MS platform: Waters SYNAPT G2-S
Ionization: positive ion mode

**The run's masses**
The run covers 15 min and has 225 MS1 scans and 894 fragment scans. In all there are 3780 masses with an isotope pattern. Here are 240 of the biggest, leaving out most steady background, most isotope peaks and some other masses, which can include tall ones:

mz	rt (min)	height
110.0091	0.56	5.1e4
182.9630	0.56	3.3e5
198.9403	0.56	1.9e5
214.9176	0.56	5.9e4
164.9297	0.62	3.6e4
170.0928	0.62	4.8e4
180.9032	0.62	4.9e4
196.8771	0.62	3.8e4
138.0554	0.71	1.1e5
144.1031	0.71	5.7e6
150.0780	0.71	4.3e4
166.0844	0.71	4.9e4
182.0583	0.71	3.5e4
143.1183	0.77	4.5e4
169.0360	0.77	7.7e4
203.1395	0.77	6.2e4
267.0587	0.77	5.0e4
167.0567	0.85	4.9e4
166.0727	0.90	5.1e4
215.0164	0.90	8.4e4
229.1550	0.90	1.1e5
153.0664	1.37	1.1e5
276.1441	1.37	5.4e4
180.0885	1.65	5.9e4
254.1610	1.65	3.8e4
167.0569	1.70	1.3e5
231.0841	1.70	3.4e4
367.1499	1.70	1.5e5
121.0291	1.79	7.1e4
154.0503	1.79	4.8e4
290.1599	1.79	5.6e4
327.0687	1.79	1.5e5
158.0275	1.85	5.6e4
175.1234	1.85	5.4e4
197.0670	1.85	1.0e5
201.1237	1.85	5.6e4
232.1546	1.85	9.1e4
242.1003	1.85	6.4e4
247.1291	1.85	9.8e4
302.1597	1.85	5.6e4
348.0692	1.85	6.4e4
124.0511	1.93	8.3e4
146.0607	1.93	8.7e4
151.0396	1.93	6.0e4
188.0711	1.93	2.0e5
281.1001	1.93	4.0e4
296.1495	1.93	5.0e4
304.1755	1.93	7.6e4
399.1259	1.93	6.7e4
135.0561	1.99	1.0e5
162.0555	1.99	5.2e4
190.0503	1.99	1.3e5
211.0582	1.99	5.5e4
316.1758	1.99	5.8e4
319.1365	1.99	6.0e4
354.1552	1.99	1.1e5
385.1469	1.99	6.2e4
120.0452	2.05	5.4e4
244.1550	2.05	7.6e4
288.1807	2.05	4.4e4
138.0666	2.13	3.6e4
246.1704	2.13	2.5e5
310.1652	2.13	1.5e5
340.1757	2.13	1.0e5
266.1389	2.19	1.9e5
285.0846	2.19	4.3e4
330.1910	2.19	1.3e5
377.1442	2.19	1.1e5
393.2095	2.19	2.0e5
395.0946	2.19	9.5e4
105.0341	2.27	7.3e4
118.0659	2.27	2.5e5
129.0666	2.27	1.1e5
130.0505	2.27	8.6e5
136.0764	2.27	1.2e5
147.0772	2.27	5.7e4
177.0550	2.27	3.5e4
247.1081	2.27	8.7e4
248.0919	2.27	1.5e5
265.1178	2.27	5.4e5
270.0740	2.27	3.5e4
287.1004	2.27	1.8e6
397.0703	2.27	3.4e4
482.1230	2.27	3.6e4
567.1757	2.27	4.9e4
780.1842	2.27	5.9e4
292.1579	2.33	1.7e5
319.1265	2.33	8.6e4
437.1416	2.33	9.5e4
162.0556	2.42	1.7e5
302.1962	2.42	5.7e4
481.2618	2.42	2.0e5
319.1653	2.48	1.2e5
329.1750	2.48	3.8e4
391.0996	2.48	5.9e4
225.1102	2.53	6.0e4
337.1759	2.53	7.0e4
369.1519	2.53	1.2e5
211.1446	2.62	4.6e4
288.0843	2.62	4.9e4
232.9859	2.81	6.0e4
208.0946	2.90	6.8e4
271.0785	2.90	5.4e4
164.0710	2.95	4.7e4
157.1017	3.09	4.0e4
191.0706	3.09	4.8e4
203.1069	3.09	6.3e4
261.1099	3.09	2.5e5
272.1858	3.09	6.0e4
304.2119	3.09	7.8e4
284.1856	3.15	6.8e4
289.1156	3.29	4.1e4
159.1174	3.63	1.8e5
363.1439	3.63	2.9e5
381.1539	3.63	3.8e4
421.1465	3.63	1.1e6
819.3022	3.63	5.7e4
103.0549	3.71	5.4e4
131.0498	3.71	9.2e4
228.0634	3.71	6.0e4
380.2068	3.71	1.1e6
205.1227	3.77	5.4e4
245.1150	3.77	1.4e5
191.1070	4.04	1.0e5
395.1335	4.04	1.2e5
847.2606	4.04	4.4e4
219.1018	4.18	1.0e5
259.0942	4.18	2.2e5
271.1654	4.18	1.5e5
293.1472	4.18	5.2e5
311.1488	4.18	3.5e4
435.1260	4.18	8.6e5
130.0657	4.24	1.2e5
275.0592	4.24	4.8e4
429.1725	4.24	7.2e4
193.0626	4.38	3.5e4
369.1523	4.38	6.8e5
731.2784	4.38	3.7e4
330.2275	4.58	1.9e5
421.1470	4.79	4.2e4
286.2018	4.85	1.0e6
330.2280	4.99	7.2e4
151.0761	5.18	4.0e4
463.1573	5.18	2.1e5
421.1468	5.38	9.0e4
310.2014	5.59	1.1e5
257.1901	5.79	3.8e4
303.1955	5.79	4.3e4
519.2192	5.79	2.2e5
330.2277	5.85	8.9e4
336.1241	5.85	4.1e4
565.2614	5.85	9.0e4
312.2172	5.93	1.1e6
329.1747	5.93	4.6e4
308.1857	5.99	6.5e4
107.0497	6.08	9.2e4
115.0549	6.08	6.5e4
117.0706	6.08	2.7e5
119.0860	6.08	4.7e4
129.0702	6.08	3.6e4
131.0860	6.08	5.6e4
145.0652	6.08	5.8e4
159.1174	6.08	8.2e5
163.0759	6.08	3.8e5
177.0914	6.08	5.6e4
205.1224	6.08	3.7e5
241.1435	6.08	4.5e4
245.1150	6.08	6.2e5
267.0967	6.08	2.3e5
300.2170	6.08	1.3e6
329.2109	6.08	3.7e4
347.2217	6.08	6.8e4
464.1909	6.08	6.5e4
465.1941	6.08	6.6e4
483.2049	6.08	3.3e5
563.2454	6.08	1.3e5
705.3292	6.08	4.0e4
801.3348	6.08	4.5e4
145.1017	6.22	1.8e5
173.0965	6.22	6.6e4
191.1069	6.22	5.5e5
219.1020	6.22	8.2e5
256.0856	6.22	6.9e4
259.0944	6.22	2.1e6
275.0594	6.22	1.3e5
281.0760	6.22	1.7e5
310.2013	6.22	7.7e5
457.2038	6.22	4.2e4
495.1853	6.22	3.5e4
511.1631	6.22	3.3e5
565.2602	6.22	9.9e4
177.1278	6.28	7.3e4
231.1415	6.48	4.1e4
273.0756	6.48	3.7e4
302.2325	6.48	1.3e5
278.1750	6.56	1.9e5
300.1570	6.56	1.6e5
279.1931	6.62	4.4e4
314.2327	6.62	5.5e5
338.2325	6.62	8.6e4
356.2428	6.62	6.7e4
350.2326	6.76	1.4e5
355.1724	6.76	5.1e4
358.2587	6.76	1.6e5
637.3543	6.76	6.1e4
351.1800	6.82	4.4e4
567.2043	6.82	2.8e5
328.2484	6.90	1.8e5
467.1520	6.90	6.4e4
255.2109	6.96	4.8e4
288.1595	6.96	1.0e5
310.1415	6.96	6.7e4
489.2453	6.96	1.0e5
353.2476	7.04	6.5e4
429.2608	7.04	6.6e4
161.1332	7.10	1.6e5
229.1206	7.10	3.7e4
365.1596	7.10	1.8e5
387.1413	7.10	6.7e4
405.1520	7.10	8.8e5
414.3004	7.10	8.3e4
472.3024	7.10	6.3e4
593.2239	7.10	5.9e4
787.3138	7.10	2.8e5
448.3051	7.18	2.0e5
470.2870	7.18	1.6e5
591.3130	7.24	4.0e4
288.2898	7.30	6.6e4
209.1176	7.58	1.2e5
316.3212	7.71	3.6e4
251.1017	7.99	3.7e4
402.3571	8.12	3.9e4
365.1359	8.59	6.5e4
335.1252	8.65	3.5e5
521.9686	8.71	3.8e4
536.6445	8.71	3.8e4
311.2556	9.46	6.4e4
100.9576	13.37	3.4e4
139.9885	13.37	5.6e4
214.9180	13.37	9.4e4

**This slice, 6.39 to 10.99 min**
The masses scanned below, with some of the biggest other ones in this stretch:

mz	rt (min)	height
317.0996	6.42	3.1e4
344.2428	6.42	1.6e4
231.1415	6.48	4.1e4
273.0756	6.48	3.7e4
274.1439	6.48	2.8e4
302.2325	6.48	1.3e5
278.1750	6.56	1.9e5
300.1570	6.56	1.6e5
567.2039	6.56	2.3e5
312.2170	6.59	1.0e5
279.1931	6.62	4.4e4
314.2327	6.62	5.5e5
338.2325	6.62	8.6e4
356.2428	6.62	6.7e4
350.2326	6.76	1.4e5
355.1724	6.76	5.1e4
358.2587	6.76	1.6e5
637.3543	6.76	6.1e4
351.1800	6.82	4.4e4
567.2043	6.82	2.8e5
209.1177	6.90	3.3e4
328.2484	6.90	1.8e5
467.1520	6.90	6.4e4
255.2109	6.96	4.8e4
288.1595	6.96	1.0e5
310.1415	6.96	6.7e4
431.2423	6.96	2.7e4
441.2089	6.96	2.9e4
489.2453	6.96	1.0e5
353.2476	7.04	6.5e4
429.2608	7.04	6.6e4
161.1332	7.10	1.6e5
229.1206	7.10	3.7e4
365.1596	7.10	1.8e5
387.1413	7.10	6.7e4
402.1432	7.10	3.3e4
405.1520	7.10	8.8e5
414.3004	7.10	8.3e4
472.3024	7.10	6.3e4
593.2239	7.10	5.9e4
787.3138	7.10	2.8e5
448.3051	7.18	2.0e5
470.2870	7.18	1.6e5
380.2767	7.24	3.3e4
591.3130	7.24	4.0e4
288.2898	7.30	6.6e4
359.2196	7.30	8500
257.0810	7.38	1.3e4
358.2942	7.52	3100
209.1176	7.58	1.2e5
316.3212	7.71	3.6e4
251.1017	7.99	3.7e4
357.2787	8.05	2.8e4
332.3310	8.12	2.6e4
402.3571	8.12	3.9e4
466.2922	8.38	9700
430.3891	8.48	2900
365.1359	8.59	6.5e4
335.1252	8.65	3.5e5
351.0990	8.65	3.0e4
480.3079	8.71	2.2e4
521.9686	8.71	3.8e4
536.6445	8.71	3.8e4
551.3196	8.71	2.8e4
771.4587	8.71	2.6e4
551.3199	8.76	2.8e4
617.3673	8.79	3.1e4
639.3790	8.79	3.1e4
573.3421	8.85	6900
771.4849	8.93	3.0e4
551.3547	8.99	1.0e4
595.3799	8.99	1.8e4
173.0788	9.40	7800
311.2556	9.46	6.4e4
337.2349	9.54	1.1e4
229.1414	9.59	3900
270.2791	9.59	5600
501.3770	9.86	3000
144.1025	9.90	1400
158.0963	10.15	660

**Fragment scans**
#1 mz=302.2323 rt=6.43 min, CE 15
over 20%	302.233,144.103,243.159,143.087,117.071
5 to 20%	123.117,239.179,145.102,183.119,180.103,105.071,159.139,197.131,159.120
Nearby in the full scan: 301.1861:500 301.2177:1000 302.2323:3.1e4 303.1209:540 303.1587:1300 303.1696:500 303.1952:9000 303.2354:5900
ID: Ion formula probably C16H32NO4+.
Assigned peaks: 302.233 = precursor; 243.159 = C13H23O4+ (loss of C3H9N); 159.139 = C9H19O2+ (loss of C7H13NO2); 145.102 = C11H13+; 144.103 = C7H14NO2+ (loss of C9H18O2); 143.087 = C11H11+; 123.117 = C9H15+ (loss of C7H17NO4); 117.071 = C9H9+; 105.071 = C8H9+

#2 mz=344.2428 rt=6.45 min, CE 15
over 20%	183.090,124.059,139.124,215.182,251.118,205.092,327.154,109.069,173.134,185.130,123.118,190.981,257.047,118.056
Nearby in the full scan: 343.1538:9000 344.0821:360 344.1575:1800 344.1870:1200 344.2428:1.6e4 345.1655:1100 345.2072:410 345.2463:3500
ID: Ion formula probably C18H34NO5+. Some main peaks are unassigned, so the spectrum may be mixed.

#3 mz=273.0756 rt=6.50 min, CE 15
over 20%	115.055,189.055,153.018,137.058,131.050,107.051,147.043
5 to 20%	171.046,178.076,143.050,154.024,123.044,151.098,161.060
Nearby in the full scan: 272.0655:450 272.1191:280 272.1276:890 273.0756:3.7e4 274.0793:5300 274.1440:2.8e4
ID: C15H13O5+; most likely C15H12O5 as [M+H]+. No structure assigned.
Assigned peaks: 189.055 = C11H9O3+ (loss of C4H4O2); 171.046 = C11H7O2+ (loss of C4H6O3); 161.060 = C10H9O2+ (loss of C5H4O3); 153.018 = C7H5O4+ (loss of C8H8O); 147.043 = C9H7O2+ (loss of C6H6O3); 143.050 = C10H7O+ (loss of C5H6O4); 131.050 = C9H7O+ (loss of C6H6O4); 123.044 = C7H7O2+ (loss of C8H6O3); 115.055 = C9H7+ (loss of C6H6O5)
Chance of each structure for C15H12O5 [M+H]+: naringenin, O=C1CC(c2ccc(O)cc2)Oc2cc(O)cc(O)c21 (0.16); Naringenin chalcone, O=C(C=Cc1ccc(O)cc1)c1c(O)cc(O)cc1O (0.10); Cc1cc(O)c(C(=O)C=Cc2ccc(O)cc2)c(=O)o1 (0.06); Cc1cc(O)c(C(=O)C=Cc2ccccc2O)c(=O)o1 (0.04); Cc1cc(O)c(C(=O)C=Cc2cccc(O)c2)c(=O)o1 (0.03); something else (0.61)

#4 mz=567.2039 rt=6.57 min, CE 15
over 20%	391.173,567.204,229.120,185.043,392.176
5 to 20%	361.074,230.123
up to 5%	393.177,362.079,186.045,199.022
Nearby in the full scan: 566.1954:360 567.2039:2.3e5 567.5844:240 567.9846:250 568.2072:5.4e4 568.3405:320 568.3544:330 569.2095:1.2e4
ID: C25H36NaO13+; most likely C25H36O13 as [M+Na]+. No structure assigned.
Assigned peaks: 567.204 = precursor; 391.173 = C19H28NaO7+ (loss of C6H8O6); 361.074 = C12H18NaO11+; 229.120 = C13H18NaO2+; 185.043 = C6H10NaO5+

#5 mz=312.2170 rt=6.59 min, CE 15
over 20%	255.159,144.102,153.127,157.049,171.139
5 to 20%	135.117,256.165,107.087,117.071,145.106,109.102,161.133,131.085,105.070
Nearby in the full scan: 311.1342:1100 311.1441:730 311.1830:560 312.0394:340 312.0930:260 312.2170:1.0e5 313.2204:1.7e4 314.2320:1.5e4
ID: Ion formula probably C17H30NO4+.
Assigned peaks: 255.159 = C14H23O4+ (loss of C3H7N); 171.139 = C10H19O2+ (loss of C7H11NO2); 161.133 = C12H17+ (loss of C5H13NO4); 157.049 = C7H9O4+ (loss of C10H21N); 153.127 = C10H17O+ (loss of C7H13NO3); 144.102 = C7H14NO2+ (loss of C10H16O2); 135.117 = C10H15+ (loss of C7H15NO4); 131.085 = C10H11+; 117.071 = C9H9+; 109.102 = C8H13+; 107.087 = C8H11+; 105.070 = C8H9+

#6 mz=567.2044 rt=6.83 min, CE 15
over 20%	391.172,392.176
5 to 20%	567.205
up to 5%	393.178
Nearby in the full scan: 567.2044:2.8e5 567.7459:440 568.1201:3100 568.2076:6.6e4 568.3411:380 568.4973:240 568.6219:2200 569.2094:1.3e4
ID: C25H36NaO13+; most likely C25H36O13 as [M+Na]+. No structure assigned. This scan alone may not settle the call.
Assigned peaks: 567.205 = precursor; 391.172 = C19H28NaO7+ (loss of C6H8O6)

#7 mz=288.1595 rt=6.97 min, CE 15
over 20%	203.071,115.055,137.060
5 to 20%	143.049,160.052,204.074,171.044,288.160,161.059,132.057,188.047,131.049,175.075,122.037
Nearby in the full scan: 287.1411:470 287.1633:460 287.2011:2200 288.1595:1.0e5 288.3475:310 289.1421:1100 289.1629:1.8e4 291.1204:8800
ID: Composition C17H22NO3+; not identified further. Likely class: Phenols.
Assigned peaks: 288.160 = precursor; 203.071 = C12H11O3+ (loss of C5H11N); 175.075 = C11H11O2+ (loss of C6H11NO); 171.044 = C11H7O2+ (loss of C6H15NO); 161.059 = C10H9O2+ (loss of C7H13NO); 143.049 = C10H7O+ (loss of C7H15NO2); 137.060 = C8H9O2+ (loss of C9H13NO); 131.049 = C9H7O+ (loss of C8H15NO2); 115.055 = C9H7+ (loss of C8H15NO3)

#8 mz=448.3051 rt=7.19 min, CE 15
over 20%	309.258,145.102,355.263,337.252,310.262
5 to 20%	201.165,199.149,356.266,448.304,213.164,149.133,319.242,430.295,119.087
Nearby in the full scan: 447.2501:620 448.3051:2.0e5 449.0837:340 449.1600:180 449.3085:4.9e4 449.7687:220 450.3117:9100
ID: Composition C26H42NO5+; not identified further. Likely class: Steroids and steroid derivatives.
Assigned peaks: 448.304 = precursor; 430.295 = C26H40NO4+ (loss of H2O); 355.263 = C24H35O2+ (loss of C2H7NO3); 337.252 = C24H33O+; 319.242 = C24H31+; 309.258 = C23H33+ (loss of C3H9NO5); 213.164 = C16H21+; 201.165 = C15H21+; 199.149 = C15H19+; 149.133 = C11H17+; 145.102 = C11H13+; 119.087 = C9H11+

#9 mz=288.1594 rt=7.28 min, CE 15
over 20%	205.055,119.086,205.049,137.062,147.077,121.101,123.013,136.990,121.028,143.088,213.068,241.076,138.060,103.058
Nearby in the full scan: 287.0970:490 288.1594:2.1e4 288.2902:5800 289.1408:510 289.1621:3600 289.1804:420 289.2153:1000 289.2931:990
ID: Ion formula probably C17H22NO3+. Some main peaks are unassigned, so the spectrum may be mixed.

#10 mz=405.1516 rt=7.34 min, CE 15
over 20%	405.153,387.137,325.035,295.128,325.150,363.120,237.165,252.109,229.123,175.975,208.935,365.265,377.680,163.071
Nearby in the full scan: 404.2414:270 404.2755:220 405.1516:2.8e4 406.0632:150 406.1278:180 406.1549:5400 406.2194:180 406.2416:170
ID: Composition C19H26NaO8+; not identified further. This scan alone may not settle the call.

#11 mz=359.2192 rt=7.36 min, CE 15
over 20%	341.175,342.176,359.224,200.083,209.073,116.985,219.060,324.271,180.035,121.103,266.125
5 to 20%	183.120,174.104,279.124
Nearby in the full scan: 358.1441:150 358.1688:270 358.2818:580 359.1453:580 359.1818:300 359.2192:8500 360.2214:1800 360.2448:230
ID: No confident formula. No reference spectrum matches.

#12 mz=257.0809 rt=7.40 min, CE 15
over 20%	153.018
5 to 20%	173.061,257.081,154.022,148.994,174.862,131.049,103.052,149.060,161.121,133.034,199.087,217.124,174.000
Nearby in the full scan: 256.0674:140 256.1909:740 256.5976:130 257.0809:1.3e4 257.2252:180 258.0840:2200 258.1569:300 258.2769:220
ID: Composition C15H13O4+; not identified further. Likely class: Flavonoids.
Assigned peaks: 257.081 = precursor; 173.061 = C11H9O2+ (loss of C4H4O2); 153.018 = C7H5O4+ (loss of C8H8); 149.060 = C9H9O2+ (loss of C6H4O2); 131.049 = C9H7O+ (loss of C6H6O3)
Chance of each structure for C15H12O4 [M+H]+: Pinocembrin, O=C1CC(c2ccccc2)Oc2cc(O)cc(O)c21 (0.24); something else (0.76)

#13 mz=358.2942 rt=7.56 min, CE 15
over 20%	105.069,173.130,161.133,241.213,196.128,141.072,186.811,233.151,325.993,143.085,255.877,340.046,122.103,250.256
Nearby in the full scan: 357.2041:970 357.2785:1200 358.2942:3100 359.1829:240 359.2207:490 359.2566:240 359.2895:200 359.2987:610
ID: No confident formula. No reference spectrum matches.

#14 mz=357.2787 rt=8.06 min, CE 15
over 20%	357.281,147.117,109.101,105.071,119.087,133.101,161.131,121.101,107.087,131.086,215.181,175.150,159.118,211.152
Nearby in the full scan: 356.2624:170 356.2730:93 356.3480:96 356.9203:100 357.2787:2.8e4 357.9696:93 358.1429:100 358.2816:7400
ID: Composition C24H37O2+; not identified further. Likely class: Steroids and steroid derivatives.
Assigned peaks: 357.281 = precursor; 215.181 = C16H23+ (loss of C8H14O2); 159.118 = C12H15+ (loss of C12H22O2); 147.117 = C11H15+; 133.101 = C10H13+; 131.086 = C10H11+; 121.101 = C9H13+; 119.087 = C9H11+; 109.101 = C8H13+; 107.087 = C8H11+; 105.071 = C8H9+

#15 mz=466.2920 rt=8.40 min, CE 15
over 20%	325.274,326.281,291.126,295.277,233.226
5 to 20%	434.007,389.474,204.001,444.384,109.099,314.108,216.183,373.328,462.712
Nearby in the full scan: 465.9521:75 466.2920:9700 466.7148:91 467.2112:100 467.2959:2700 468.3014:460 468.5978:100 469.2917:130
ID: Level 3: LPE 17:1 | C22H44NO7P | [M+H]+.
Assigned peaks: 325.274 = C20H37O3+ (loss of C2H8NO4P); 233.226 = C17H29+

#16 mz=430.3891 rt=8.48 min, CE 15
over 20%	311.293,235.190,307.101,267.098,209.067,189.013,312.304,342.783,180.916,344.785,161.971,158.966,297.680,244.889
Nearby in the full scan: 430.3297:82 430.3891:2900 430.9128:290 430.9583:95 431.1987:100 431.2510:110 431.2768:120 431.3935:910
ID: Ion formula probably C25H52NO4+. This scan alone may not settle the call. Some main peaks are unassigned, so the spectrum may be mixed.

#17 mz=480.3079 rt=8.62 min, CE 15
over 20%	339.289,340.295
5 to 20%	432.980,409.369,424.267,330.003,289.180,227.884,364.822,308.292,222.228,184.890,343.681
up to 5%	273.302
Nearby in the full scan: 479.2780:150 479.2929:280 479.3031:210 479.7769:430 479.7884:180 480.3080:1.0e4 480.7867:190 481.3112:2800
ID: Level 3: LPE 18:1 | C23H46NO7P | [M+H]+. The chain is known only by its carbons and double bonds.
Assigned peaks: 339.289 = C21H39O3+ (loss of C2H8NO4P); 308.292 = C20H38NO+ (loss of C3H9O6P)

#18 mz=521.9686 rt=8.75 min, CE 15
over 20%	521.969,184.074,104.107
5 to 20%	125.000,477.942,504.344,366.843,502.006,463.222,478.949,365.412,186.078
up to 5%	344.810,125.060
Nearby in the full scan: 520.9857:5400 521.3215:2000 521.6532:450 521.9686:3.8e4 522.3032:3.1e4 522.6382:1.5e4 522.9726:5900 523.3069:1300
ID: Likely multiply charged ion. Another ion of the same compound would help confirm this. The spectrum may be mixed.

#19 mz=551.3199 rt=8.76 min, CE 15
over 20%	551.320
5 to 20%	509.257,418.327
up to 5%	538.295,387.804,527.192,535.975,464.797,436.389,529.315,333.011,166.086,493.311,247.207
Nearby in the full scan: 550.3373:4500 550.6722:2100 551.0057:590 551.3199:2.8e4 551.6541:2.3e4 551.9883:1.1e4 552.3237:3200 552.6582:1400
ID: Likely multiply charged ion. Another ion of the same compound would help confirm this. The spectrum may be mixed.

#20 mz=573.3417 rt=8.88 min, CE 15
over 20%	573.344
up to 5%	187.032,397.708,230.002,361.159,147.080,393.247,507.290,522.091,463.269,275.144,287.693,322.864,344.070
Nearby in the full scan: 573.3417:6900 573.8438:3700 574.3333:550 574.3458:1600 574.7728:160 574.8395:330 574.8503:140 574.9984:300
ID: Likely multiply charged ion. Another ion of the same compound would help confirm this.

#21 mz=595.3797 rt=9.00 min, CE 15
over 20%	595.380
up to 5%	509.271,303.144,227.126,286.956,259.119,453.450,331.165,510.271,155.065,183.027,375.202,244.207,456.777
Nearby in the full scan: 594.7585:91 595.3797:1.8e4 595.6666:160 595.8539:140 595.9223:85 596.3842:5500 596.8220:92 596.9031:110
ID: Ion formula probably C31H56NaO9+. Another ion of the same compound would help confirm this.

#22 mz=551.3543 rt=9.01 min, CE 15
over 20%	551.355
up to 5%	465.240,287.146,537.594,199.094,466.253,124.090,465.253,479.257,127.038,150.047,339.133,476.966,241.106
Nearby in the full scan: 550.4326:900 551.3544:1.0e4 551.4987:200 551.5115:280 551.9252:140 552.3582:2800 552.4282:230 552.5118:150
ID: Composition C29H52NaO8+; not identified further. This scan alone may not settle the call.

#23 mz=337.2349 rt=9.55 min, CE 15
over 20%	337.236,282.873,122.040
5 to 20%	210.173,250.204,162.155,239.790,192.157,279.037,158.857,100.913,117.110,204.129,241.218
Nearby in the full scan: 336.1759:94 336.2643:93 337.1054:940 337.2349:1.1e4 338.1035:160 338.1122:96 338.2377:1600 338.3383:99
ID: Ion formula probably C18H34NaO4+. Another ion of the same compound would help confirm this. Some main peaks are unassigned, so the spectrum may be mixed.

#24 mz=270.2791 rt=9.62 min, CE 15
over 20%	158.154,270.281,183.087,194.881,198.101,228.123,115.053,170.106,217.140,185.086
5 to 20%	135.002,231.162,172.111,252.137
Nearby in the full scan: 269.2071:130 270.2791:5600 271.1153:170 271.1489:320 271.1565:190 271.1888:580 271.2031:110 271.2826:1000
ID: Composition C17H36NO+; not identified further. This scan alone may not settle the call. Some main peaks are unassigned, so the spectrum may be mixed.

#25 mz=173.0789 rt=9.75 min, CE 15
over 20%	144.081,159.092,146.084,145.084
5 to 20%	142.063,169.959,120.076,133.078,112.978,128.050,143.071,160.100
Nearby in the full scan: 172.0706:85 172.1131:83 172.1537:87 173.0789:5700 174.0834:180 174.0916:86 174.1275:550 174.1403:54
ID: No confident formula. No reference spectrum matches.

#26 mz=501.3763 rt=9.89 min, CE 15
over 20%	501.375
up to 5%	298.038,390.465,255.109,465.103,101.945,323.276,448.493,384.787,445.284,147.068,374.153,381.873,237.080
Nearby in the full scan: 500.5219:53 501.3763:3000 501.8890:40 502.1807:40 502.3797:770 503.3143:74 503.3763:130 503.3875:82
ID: Ion formula probably C26H54NaO7+. Another ion of the same compound would help confirm this.

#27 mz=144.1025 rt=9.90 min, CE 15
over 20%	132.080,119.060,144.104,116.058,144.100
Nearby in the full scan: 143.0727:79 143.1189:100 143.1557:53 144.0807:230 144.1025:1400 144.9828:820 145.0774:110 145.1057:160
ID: Ion formula probably C7H14NO2+. This scan alone may not settle the call. Some main peaks are unassigned, so the spectrum may be mixed.

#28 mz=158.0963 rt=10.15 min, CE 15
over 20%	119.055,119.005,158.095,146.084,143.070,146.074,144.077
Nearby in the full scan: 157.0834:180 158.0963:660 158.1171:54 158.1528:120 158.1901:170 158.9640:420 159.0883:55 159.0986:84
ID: Ion formula probably C11H12N+. Possibly formed in the source. Some main peaks are unassigned, so the spectrum may be mixed.

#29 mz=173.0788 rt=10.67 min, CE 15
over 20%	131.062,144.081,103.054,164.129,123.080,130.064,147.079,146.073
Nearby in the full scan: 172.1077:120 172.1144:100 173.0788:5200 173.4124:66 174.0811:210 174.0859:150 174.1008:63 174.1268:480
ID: No confident formula. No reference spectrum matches.

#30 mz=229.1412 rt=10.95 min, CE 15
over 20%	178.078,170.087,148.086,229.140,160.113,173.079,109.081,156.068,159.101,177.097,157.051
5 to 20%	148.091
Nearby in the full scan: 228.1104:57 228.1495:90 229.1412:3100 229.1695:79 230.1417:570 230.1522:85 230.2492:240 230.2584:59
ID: Mass differences fit C4H8 to 173.079. No confident formula. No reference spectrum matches.

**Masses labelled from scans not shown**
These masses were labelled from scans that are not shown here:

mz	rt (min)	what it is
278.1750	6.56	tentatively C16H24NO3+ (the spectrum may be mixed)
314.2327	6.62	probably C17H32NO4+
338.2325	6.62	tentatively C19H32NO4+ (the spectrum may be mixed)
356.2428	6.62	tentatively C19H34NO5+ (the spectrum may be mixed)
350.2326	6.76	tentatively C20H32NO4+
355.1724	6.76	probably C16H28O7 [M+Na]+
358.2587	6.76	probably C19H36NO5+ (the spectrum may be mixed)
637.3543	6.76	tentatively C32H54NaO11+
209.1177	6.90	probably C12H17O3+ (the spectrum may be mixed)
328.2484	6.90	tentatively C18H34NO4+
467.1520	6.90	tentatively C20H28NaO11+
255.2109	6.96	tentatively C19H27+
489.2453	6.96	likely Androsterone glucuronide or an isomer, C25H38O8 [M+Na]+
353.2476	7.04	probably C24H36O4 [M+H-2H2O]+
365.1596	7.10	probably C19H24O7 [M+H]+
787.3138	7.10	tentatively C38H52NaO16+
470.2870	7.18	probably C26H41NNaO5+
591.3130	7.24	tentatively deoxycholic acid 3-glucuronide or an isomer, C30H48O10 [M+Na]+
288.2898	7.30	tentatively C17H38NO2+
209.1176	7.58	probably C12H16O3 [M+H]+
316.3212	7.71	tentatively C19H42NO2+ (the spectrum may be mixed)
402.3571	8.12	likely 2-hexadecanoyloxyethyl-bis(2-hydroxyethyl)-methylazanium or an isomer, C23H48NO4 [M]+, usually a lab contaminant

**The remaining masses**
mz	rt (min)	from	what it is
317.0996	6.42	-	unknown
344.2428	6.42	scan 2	tentatively C18H34NO5+ (the spectrum may be mixed)
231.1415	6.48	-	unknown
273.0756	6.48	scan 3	probably C15H12O5 [M+H]+
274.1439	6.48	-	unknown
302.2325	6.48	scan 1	tentatively C16H32NO4+
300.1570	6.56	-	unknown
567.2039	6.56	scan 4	probably C25H36O13 [M+Na]+
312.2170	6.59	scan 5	tentatively C17H30NO4+
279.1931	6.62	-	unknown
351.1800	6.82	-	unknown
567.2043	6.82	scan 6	probably C25H36O13 [M+Na]+
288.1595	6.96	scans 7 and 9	C17H22NO3+
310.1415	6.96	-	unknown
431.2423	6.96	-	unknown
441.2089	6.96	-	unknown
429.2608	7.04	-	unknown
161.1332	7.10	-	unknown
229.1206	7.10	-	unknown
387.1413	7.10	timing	probably [M+Na]+ of the molecule that gives 365.1596 (C19H24O7)
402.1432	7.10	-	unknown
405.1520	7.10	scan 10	probably C19H26NaO8+
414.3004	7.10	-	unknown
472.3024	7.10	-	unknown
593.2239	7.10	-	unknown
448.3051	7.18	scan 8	C26H42NO5+
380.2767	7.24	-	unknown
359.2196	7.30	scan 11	unknown
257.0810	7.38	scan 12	C15H13O4+
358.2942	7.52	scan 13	unknown
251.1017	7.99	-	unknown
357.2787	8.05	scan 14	C24H37O2+
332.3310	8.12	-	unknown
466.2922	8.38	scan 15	LPE 17:1, C22H44NO7P [M+H]+
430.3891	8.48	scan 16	tentatively C25H52NO4+ (the spectrum may be mixed)
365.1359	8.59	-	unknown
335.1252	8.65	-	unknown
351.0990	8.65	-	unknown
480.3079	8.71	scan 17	LPE 18:1, C23H46NO7P [M+H]+
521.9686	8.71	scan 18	probably a multiply charged ion, in a PEG-type series, so probably a contaminant
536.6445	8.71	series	likely an ethoxylated polymer, one of a series with steps of C2H4O
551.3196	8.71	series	likely an ethoxylated polymer, one of a series with steps of C2H4O
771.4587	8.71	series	likely an ethoxylated polymer, one of a series with steps of C2H4O
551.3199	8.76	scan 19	probably a multiply charged ion
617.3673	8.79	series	likely an ethoxylated polymer, one of a series with steps of C2H4O
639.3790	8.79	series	likely an ethoxylated polymer, one of a series with steps of C2H4O
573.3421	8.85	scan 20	probably a multiply charged ion, in a PEG-type series, so probably a contaminant
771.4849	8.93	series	likely an ethoxylated polymer, one of a series with steps of C2H4O
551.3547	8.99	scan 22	probably C29H52NaO8+, in a PEG-type series, so probably a contaminant
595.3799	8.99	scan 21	tentatively C31H56NaO9+, in a PEG-type series, so probably a contaminant
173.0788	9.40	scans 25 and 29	unknown
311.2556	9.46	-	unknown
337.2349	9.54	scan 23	tentatively C18H34NaO4+ (the spectrum may be mixed)
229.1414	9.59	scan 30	unknown
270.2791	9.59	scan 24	probably C17H36NO+ (the spectrum may be mixed)
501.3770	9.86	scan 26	tentatively C26H54NaO7+
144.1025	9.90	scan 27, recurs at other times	tentatively C7H14NO2+ (the spectrum may be mixed) (perhaps background, or a peak's tail)
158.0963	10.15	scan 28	tentatively C11H12N+ (the spectrum may be mixed)

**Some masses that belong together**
- At 7.10 min, 2 masses probably come from one molecule, C19H24O7: 365.1596 [M+H]+ and 387.1413 [M+Na]+.